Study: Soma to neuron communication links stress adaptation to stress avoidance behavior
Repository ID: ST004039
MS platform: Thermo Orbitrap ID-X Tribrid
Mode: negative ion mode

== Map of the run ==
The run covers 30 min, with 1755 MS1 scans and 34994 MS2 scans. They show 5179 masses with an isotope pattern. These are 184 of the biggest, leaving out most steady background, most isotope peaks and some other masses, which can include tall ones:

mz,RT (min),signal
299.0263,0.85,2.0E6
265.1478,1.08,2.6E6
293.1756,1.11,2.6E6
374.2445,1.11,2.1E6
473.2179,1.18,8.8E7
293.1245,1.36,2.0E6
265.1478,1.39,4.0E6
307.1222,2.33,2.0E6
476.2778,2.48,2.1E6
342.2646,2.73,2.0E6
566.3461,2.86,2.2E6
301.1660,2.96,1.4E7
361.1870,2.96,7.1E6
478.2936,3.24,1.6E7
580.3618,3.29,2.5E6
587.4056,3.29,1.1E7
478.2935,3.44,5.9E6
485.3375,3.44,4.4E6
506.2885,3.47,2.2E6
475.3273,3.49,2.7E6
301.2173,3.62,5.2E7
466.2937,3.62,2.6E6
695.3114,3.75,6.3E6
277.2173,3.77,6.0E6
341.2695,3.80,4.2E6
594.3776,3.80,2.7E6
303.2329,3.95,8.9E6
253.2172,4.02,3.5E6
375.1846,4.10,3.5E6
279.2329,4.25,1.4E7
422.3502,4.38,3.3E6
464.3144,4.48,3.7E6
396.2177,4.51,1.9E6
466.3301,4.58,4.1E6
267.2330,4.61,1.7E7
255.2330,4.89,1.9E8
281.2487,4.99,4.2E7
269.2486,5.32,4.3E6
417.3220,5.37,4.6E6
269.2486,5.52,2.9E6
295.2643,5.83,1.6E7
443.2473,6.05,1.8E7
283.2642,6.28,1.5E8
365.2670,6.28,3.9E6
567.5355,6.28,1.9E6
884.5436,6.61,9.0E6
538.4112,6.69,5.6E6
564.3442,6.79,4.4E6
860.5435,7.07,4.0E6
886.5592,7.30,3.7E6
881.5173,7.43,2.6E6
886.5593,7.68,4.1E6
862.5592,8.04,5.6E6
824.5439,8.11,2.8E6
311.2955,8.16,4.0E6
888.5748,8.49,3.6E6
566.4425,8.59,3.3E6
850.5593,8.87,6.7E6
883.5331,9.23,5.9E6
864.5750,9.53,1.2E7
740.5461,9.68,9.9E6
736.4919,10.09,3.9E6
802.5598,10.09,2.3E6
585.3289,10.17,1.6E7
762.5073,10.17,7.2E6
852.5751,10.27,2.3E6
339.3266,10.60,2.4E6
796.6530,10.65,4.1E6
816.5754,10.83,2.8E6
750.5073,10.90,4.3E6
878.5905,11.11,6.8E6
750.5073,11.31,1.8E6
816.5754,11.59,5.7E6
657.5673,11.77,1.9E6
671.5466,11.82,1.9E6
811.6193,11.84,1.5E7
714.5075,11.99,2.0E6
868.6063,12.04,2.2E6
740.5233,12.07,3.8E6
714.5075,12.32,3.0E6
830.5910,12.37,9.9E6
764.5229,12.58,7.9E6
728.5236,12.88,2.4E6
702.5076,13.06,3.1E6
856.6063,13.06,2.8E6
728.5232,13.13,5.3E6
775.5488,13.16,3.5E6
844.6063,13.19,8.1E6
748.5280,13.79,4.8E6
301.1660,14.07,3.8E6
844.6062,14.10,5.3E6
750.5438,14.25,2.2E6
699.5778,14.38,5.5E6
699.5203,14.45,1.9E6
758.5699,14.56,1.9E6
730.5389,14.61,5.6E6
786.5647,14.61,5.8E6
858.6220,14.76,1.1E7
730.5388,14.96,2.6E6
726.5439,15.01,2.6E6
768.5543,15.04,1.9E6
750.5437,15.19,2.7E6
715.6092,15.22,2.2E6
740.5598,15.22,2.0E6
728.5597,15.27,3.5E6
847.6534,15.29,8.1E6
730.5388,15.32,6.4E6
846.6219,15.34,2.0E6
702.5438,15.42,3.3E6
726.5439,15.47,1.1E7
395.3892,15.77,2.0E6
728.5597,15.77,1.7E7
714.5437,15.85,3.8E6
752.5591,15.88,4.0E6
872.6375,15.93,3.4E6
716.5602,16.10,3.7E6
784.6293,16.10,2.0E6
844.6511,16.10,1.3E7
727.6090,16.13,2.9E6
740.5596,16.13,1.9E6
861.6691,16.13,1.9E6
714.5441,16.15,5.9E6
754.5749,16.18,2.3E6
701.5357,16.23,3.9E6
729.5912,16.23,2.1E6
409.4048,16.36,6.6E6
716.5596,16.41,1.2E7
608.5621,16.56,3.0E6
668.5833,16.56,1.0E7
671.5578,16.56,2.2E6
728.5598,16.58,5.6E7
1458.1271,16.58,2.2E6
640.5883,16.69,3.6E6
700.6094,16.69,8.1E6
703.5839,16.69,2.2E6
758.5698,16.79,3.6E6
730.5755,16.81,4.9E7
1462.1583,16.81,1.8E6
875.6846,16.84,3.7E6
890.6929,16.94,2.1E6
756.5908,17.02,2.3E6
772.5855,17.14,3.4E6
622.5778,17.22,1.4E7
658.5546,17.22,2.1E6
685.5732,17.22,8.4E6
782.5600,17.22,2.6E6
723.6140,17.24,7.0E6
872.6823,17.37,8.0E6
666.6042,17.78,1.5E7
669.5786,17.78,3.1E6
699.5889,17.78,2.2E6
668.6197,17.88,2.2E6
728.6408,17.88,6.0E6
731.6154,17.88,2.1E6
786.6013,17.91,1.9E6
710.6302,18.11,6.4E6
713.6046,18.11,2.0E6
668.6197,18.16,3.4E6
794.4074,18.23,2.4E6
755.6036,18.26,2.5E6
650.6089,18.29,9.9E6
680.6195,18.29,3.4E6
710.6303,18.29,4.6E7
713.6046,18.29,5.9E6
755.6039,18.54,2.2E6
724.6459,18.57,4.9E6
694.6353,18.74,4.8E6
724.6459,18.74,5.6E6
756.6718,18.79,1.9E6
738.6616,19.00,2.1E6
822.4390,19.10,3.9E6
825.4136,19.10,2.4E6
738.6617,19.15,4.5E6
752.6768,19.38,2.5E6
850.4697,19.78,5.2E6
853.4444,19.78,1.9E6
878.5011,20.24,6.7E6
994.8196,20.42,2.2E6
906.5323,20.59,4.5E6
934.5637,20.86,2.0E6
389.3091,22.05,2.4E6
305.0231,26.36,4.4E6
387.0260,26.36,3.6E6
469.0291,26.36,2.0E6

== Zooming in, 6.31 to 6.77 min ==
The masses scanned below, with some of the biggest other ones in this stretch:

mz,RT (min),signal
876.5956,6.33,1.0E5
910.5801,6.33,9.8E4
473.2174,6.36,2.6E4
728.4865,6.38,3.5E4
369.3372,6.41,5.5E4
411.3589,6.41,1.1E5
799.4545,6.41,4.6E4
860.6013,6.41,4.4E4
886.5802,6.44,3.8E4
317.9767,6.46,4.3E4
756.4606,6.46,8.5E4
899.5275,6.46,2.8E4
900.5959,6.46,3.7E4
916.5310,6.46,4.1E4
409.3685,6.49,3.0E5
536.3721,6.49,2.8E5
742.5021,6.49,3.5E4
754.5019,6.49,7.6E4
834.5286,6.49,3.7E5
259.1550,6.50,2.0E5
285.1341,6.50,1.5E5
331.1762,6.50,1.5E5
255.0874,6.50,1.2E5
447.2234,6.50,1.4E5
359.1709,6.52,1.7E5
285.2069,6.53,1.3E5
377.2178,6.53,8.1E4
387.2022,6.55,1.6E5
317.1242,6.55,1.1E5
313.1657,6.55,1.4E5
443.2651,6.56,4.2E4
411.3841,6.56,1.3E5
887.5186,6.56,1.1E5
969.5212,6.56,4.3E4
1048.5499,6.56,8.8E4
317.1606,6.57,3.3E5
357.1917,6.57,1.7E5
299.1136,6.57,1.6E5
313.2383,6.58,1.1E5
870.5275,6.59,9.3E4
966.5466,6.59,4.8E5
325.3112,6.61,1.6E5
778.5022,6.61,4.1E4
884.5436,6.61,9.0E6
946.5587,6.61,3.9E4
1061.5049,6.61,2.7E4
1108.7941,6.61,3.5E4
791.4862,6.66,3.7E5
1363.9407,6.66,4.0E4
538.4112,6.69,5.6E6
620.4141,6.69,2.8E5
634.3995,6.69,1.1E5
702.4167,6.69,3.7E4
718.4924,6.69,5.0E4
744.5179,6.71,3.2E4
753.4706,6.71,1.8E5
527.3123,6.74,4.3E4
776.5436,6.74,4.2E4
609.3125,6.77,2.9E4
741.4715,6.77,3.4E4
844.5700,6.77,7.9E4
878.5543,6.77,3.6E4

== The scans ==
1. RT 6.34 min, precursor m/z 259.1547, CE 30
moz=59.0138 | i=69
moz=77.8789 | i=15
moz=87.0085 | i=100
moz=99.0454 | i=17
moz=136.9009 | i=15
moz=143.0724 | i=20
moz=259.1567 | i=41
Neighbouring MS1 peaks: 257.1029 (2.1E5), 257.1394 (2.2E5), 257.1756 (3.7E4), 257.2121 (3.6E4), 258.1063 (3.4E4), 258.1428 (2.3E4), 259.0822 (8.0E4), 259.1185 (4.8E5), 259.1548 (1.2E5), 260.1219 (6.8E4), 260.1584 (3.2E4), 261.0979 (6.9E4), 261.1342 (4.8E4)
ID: Composition C13H23O5-; not identified further.
Peak assignments:
- m/z 59.0138 C2H3O2-
- m/z 87.0085 C3H3O3-
- m/z 99.0454 C5H7O2-
- m/z 143.0724 C7H11O3-
- m/z 259.1567 C13H23O5- precursor

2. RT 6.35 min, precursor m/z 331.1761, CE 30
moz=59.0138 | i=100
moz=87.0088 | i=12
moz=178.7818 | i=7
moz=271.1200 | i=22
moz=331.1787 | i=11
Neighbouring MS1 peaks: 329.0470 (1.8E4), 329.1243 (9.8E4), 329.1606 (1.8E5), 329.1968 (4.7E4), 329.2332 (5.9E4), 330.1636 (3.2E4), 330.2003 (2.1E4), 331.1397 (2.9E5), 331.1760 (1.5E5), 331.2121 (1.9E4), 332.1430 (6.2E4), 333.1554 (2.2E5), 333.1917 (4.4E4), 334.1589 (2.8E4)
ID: Composition C16H27O7-; not identified further.
Peak assignments:
- m/z 59.0138 C2H3O2-
- m/z 87.0088 C3H3O3-
- m/z 331.1787 C16H27O7- precursor

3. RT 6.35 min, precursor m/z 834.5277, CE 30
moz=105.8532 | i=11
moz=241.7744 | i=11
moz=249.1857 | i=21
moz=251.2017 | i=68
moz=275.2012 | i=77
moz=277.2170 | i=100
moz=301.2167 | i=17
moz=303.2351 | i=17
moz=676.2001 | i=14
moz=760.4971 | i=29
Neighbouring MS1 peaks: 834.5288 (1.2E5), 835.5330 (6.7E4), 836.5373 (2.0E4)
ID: Likely formula C44H74NO8P ([M+CH3COO]-, ion C46H77NO10P-).
Peak assignments:
- m/z 249.1857 C16H25O2-
- m/z 251.2017 C16H27O2-
- m/z 275.2012 C18H27O2-
- m/z 277.2170 C18H29O2-
- m/z 301.2167 C20H29O2-

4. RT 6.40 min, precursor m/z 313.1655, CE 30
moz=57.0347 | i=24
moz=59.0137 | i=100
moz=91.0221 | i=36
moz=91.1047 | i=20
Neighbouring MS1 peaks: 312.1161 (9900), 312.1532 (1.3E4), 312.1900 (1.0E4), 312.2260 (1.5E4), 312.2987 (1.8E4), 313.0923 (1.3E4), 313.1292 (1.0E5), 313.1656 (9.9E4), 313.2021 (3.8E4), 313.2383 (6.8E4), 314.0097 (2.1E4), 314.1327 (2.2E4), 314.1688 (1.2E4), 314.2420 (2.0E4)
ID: Composition C16H25O6-; not identified further.
Peak assignments:
- m/z 57.0347 C3H5O-
- m/z 59.0137 C2H3O2-

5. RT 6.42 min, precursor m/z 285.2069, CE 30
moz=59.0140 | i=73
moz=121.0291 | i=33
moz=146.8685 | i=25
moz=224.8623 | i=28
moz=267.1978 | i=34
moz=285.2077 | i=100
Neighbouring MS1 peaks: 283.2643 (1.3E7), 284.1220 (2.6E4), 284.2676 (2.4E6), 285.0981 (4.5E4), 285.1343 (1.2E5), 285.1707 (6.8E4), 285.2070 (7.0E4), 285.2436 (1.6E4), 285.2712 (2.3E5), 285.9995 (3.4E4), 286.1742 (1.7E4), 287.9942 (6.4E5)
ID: Composition C16H29O4-; not identified further.
Peak assignments:
- m/z 59.0140 C2H3O2-
- m/z 121.0291 C7H5O2-
- m/z 285.2077 C16H29O4- precursor

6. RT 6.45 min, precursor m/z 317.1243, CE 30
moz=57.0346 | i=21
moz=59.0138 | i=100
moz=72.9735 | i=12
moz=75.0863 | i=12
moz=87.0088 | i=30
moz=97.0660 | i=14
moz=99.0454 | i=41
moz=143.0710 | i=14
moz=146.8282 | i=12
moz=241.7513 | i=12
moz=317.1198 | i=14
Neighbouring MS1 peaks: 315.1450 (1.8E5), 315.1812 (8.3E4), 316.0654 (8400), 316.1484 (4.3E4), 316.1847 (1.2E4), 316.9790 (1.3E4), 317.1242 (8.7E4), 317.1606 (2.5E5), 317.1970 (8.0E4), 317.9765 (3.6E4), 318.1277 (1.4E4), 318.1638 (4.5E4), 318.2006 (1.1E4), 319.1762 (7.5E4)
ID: Composition C14H21O8-; not identified further.
Peak assignments:
- m/z 57.0346 C3H5O-
- m/z 59.0138 C2H3O2-
- m/z 87.0088 C3H3O3-
- m/z 97.0660 C6H9O-
- m/z 99.0454 C5H7O2-
- m/z 143.0710 C7H11O3-

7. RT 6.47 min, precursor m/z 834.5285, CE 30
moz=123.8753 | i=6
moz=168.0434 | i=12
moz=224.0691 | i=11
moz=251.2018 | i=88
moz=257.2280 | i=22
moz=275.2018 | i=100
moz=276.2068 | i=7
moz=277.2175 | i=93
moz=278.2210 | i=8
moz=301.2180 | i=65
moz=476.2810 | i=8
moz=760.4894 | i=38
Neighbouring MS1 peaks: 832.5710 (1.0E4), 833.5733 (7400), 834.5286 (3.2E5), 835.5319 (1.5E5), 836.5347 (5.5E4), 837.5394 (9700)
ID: phosphatidylcholine; PC 36:7; C44H74NO8P; [M+CH3COO]-.
Peak assignments:
- m/z 168.0434 C4H11NO4P-
- m/z 224.0691 C7H15NO5P-
- m/z 251.2018 C16H27O2-
- m/z 257.2280 C19H29-
- m/z 275.2018 C18H27O2-
- m/z 277.2175 C18H29O2-
- m/z 301.2180 C20H29O2-

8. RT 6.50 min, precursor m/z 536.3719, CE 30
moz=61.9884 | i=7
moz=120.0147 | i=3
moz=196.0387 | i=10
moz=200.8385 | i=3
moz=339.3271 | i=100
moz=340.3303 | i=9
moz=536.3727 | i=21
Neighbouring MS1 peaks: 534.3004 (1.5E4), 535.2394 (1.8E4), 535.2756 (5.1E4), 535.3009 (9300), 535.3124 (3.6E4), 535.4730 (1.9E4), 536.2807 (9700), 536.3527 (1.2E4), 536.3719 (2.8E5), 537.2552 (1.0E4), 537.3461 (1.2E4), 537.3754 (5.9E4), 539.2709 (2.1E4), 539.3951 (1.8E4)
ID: Level 3: LPE 22:0 | C27H56NO7P | [M-H]-. Branching and the place of the chain on the backbone are not determined.
Peak assignments:
- m/z 196.0387 C5H11NO5P-
- m/z 339.3271 C22H43O2-
- m/z 536.3727 C27H55NO7P- precursor

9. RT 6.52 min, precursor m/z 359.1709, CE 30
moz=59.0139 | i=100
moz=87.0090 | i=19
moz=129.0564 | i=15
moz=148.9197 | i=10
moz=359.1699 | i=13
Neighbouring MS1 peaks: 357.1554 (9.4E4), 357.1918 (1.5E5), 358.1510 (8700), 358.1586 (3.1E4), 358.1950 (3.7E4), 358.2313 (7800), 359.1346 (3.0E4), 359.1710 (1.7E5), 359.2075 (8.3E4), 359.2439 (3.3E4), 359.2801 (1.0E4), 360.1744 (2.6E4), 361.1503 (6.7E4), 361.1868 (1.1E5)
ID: Composition C17H27O8-; not identified further.
Peak assignments:
- m/z 59.0139 C2H3O2-
- m/z 87.0090 C3H3O3-
- m/z 129.0564 C6H9O3-
- m/z 359.1699 C17H27O8- precursor

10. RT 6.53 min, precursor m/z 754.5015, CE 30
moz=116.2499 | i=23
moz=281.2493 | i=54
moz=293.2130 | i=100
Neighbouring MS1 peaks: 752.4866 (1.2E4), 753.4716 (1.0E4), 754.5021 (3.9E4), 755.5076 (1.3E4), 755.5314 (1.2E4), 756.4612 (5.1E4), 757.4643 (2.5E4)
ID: Best ion formula, uncertain: C41H73NO9P-. Another ion of the same compound would help confirm this.
Peak assignments:
- m/z 281.2493 C18H33O2-
- m/z 293.2130 C18H29O3-

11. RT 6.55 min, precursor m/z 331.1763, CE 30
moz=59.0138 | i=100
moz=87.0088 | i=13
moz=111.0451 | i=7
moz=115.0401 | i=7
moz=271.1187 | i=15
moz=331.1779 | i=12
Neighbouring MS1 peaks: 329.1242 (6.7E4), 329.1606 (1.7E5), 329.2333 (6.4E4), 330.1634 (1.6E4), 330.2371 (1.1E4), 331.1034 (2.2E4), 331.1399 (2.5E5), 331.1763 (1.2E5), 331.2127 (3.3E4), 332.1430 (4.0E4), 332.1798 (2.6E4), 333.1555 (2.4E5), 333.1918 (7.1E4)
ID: Composition C16H27O7-; not identified further.
Peak assignments:
- m/z 59.0138 C2H3O2-
- m/z 87.0088 C3H3O3-
- m/z 111.0451 C6H7O2-
- m/z 115.0401 C5H7O3-
- m/z 271.1187 C13H19O6-
- m/z 331.1779 C16H27O7- precursor

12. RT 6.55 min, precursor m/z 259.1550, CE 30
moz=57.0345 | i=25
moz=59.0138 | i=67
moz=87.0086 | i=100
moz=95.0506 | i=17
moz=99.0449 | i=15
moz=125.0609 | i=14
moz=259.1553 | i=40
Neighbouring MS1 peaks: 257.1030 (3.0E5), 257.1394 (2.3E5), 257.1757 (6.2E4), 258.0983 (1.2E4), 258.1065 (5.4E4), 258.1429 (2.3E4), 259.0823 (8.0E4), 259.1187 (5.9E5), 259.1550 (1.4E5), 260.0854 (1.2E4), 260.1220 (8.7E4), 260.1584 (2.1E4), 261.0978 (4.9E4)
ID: Composition C13H23O5-; not identified further.
Peak assignments:
- m/z 57.0345 C3H5O-
- m/z 59.0138 C2H3O2-
- m/z 87.0086 C3H3O3-
- m/z 95.0506 C6H7O-
- m/z 99.0449 C5H7O2-
- m/z 125.0609 C7H9O2-
- m/z 259.1553 C13H23O5- precursor

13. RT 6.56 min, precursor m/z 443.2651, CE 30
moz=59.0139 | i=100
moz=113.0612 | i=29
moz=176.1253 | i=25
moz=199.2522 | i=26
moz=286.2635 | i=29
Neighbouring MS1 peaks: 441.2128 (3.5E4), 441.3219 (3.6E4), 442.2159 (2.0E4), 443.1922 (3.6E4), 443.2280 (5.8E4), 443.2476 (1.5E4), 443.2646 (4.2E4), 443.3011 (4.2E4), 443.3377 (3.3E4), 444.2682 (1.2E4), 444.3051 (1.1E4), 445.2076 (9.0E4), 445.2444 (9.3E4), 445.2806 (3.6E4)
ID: Best ion formula, uncertain: C23H39O8-. A better scan would help confirm this. The spectrum may be mixed.
Peak assignments:
- m/z 59.0139 C2H3O2-
- m/z 113.0612 C6H9O2-

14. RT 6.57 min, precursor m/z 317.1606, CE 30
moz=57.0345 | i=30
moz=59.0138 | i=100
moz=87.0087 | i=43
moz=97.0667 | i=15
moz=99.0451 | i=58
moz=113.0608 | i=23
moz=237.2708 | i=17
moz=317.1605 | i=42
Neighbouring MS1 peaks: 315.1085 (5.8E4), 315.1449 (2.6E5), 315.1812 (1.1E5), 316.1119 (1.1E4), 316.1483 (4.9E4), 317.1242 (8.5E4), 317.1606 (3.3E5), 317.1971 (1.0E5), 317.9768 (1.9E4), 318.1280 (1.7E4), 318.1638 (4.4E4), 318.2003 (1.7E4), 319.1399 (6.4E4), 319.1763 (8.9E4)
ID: Composition C15H25O7-; not identified further.
Peak assignments:
- m/z 57.0345 C3H5O-
- m/z 59.0138 C2H3O2-
- m/z 87.0087 C3H3O3-
- m/z 97.0667 C6H9O-
- m/z 99.0451 C5H7O2-
- m/z 113.0608 C6H9O2-
- m/z 317.1605 C15H25O7- precursor

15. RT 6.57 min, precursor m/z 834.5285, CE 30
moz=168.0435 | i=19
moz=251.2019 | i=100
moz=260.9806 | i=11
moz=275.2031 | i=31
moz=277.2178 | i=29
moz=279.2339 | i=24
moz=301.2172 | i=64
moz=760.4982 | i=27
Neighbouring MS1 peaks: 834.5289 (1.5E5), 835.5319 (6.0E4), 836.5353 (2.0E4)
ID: Likely formula C44H74NO8P ([M+CH3COO]-, ion C46H77NO10P-). Likely class: Glycerophospholipids.
Peak assignments:
- m/z 168.0435 C4H11NO4P-
- m/z 251.2019 C16H27O2-
- m/z 260.9806 C8H6O8P-
- m/z 277.2178 C18H29O2-
- m/z 279.2339 C18H31O2-
- m/z 301.2172 C20H29O2-

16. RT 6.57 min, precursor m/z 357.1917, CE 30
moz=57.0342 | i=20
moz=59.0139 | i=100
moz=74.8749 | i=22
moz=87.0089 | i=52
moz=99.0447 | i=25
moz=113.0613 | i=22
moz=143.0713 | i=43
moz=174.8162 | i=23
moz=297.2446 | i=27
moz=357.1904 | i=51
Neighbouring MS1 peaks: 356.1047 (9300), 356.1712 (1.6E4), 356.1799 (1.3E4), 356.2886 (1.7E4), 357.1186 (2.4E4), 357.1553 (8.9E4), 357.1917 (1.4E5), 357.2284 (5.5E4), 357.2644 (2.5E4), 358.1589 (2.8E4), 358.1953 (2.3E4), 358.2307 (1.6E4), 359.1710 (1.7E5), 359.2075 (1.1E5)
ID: Composition C18H29O7-; not identified further.
Peak assignments:
- m/z 57.0342 C3H5O-
- m/z 59.0139 C2H3O2-
- m/z 87.0089 C3H3O3-
- m/z 99.0447 C5H7O2-
- m/z 113.0613 C6H9O2-
- m/z 143.0713 C7H11O3-
- m/z 357.1904 C18H29O7- precursor

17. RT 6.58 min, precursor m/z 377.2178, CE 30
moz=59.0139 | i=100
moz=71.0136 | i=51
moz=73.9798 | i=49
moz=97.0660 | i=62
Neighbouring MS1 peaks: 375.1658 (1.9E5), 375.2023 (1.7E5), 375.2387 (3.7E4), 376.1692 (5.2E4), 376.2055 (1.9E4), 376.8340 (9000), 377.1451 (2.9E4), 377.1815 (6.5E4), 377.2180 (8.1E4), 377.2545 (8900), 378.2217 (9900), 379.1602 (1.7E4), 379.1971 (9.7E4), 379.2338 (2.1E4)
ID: Composition C18H33O8-; not identified further.
Peak assignments:
- m/z 59.0139 C2H3O2-
- m/z 71.0136 C3H3O2-
- m/z 97.0660 C6H9O-

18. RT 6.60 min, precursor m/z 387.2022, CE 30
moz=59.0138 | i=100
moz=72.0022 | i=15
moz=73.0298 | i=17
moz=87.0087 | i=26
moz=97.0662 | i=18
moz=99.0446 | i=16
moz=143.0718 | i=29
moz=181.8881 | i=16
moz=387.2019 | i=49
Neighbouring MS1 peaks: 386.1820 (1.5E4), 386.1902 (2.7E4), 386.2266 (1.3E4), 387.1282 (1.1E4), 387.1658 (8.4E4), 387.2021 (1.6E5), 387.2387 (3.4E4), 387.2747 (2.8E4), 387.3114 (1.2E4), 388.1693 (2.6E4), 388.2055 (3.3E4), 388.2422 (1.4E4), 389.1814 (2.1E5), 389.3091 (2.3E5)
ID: Composition C19H31O8-; not identified further.
Peak assignments:
- m/z 59.0138 C2H3O2-
- m/z 73.0298 C3H5O2-
- m/z 87.0087 C3H3O3-
- m/z 97.0662 C6H9O-
- m/z 99.0446 C5H7O2-
- m/z 143.0718 C7H11O3-
- m/z 387.2019 C19H31O8- precursor

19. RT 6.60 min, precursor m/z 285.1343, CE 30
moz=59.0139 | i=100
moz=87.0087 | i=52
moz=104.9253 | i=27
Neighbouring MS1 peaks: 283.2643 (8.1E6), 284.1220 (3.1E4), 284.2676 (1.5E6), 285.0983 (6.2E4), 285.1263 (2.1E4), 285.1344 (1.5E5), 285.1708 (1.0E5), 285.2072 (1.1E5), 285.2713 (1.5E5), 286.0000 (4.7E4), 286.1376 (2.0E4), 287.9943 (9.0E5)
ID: Composition C14H21O6-; not identified further.
Peak assignments:
- m/z 59.0139 C2H3O2-
- m/z 87.0087 C3H3O3-

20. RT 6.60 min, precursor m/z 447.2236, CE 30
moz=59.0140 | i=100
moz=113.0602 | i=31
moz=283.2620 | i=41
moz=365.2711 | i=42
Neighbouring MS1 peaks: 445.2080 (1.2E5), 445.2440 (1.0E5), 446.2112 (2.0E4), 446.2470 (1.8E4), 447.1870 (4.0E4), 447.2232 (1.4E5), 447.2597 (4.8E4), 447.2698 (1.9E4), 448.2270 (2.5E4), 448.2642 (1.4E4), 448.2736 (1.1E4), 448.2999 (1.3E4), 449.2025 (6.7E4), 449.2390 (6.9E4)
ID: Composition C21H35O10-; not identified further.
Peak assignments:
- m/z 59.0140 C2H3O2-
- m/z 113.0602 C6H9O2-

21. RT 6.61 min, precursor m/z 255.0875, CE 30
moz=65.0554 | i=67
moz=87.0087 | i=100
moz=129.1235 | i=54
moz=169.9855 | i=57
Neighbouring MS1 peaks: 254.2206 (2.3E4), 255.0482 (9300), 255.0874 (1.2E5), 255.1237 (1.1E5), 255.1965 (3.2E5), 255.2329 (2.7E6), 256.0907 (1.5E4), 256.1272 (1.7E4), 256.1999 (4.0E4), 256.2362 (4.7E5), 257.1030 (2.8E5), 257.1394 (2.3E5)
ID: Best ion formula, uncertain: C12H15O6-. The spectrum may be mixed.
Peak assignments:
- m/z 87.0087 C3H3O3-

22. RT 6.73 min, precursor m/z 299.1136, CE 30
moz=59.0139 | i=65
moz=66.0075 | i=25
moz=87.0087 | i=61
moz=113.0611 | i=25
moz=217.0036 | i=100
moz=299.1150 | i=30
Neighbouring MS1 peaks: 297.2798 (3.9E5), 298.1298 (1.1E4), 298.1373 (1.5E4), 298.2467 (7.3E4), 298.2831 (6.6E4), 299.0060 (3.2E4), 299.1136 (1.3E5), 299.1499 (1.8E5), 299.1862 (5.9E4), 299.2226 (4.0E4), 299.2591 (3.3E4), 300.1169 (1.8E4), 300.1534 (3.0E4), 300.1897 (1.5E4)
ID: Best ion formula, uncertain: C14H19O7-. A better scan would help confirm this. The spectrum may be mixed.
Peak assignments:
- m/z 59.0139 C2H3O2-
- m/z 87.0087 C3H3O3-
- m/z 113.0611 C6H9O2-
- m/z 299.1150 C14H19O7- precursor

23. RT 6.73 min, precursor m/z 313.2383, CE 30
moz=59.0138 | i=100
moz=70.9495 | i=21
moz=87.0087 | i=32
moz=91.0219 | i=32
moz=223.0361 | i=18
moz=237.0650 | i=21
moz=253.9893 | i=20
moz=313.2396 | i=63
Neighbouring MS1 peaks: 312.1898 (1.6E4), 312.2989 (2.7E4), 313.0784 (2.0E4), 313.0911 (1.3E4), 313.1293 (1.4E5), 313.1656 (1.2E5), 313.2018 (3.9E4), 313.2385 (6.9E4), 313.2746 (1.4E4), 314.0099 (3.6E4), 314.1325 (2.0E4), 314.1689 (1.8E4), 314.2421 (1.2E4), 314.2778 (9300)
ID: Best ion formula, uncertain: C18H33O4-. The spectrum may be mixed.
Peak assignments:
- m/z 59.0138 C2H3O2-
- m/z 87.0087 C3H3O3-
- m/z 313.2396 C18H33O4- precursor

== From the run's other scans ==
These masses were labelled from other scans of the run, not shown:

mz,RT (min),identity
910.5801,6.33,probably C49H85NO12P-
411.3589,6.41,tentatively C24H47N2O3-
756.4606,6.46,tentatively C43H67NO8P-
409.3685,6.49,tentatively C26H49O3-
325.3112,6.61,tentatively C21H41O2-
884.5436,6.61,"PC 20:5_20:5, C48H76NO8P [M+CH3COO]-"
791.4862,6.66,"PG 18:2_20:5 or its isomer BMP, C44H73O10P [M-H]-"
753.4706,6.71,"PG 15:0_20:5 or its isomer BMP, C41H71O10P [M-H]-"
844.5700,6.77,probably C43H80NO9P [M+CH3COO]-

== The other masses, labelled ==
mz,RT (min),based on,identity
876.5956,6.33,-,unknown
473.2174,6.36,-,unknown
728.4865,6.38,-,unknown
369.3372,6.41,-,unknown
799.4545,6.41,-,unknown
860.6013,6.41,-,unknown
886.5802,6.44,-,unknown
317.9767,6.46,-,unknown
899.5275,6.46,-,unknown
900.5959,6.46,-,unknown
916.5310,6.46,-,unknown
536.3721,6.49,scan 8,"LPE 22:0, C27H56NO7P [M-H]-"
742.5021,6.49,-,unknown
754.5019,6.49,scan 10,tentatively C41H73NO9P-
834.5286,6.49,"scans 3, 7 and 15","PC 36:7, C44H74NO8P [M+CH3COO]-"
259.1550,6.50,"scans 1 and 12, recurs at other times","C13H23O5- (perhaps background, or a peak's tail)"
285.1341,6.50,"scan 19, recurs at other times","C14H21O6- (perhaps background, or a peak's tail)"
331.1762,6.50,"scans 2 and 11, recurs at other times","C16H27O7- (perhaps background, or a peak's tail)"
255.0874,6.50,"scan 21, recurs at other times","tentatively C12H15O6- (the spectrum may be mixed) (perhaps background, or a peak's tail)"
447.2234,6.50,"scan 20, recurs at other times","C21H35O10- (perhaps background, or a peak's tail)"
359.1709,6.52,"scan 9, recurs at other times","C17H27O8- (perhaps background, or a peak's tail)"
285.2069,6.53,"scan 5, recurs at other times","C16H29O4- (perhaps background, or a peak's tail)"
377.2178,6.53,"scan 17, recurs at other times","C18H33O8- (perhaps background, or a peak's tail)"
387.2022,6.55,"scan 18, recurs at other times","C19H31O8- (perhaps background, or a peak's tail)"
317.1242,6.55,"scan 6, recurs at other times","C14H21O8- (perhaps background, or a peak's tail)"
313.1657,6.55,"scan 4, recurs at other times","C16H25O6- (perhaps background, or a peak's tail)"
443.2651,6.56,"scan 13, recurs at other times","tentatively C23H39O8- (the spectrum may be mixed) (perhaps background, or a peak's tail)"
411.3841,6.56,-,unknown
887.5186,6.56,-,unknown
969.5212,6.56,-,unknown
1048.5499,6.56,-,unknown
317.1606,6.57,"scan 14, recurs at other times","C15H25O7- (perhaps background, or a peak's tail)"
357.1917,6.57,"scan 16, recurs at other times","C18H29O7- (perhaps background, or a peak's tail)"
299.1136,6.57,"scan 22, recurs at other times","tentatively C14H19O7- (the spectrum may be mixed) (perhaps background, or a peak's tail)"
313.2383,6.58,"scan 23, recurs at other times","tentatively C18H33O4- (the spectrum may be mixed) (perhaps background, or a peak's tail)"
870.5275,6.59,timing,probably [M+HCOO]- of the molecule that gives 884.5436 (PC 20:5_20:5)
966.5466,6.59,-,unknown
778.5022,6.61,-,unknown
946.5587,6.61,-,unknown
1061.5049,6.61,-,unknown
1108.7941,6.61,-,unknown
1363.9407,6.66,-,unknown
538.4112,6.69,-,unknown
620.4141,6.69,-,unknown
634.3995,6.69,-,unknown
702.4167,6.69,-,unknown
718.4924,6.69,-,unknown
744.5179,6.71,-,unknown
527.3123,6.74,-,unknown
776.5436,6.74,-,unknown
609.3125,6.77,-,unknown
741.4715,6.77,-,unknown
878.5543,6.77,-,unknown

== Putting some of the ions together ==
- At 6.61 min, 2 masses probably come from one molecule, PC 20:5_20:5 (C48H76NO8P): 884.5436 [M+CH3COO]- and 870.5275 [M+HCOO]-.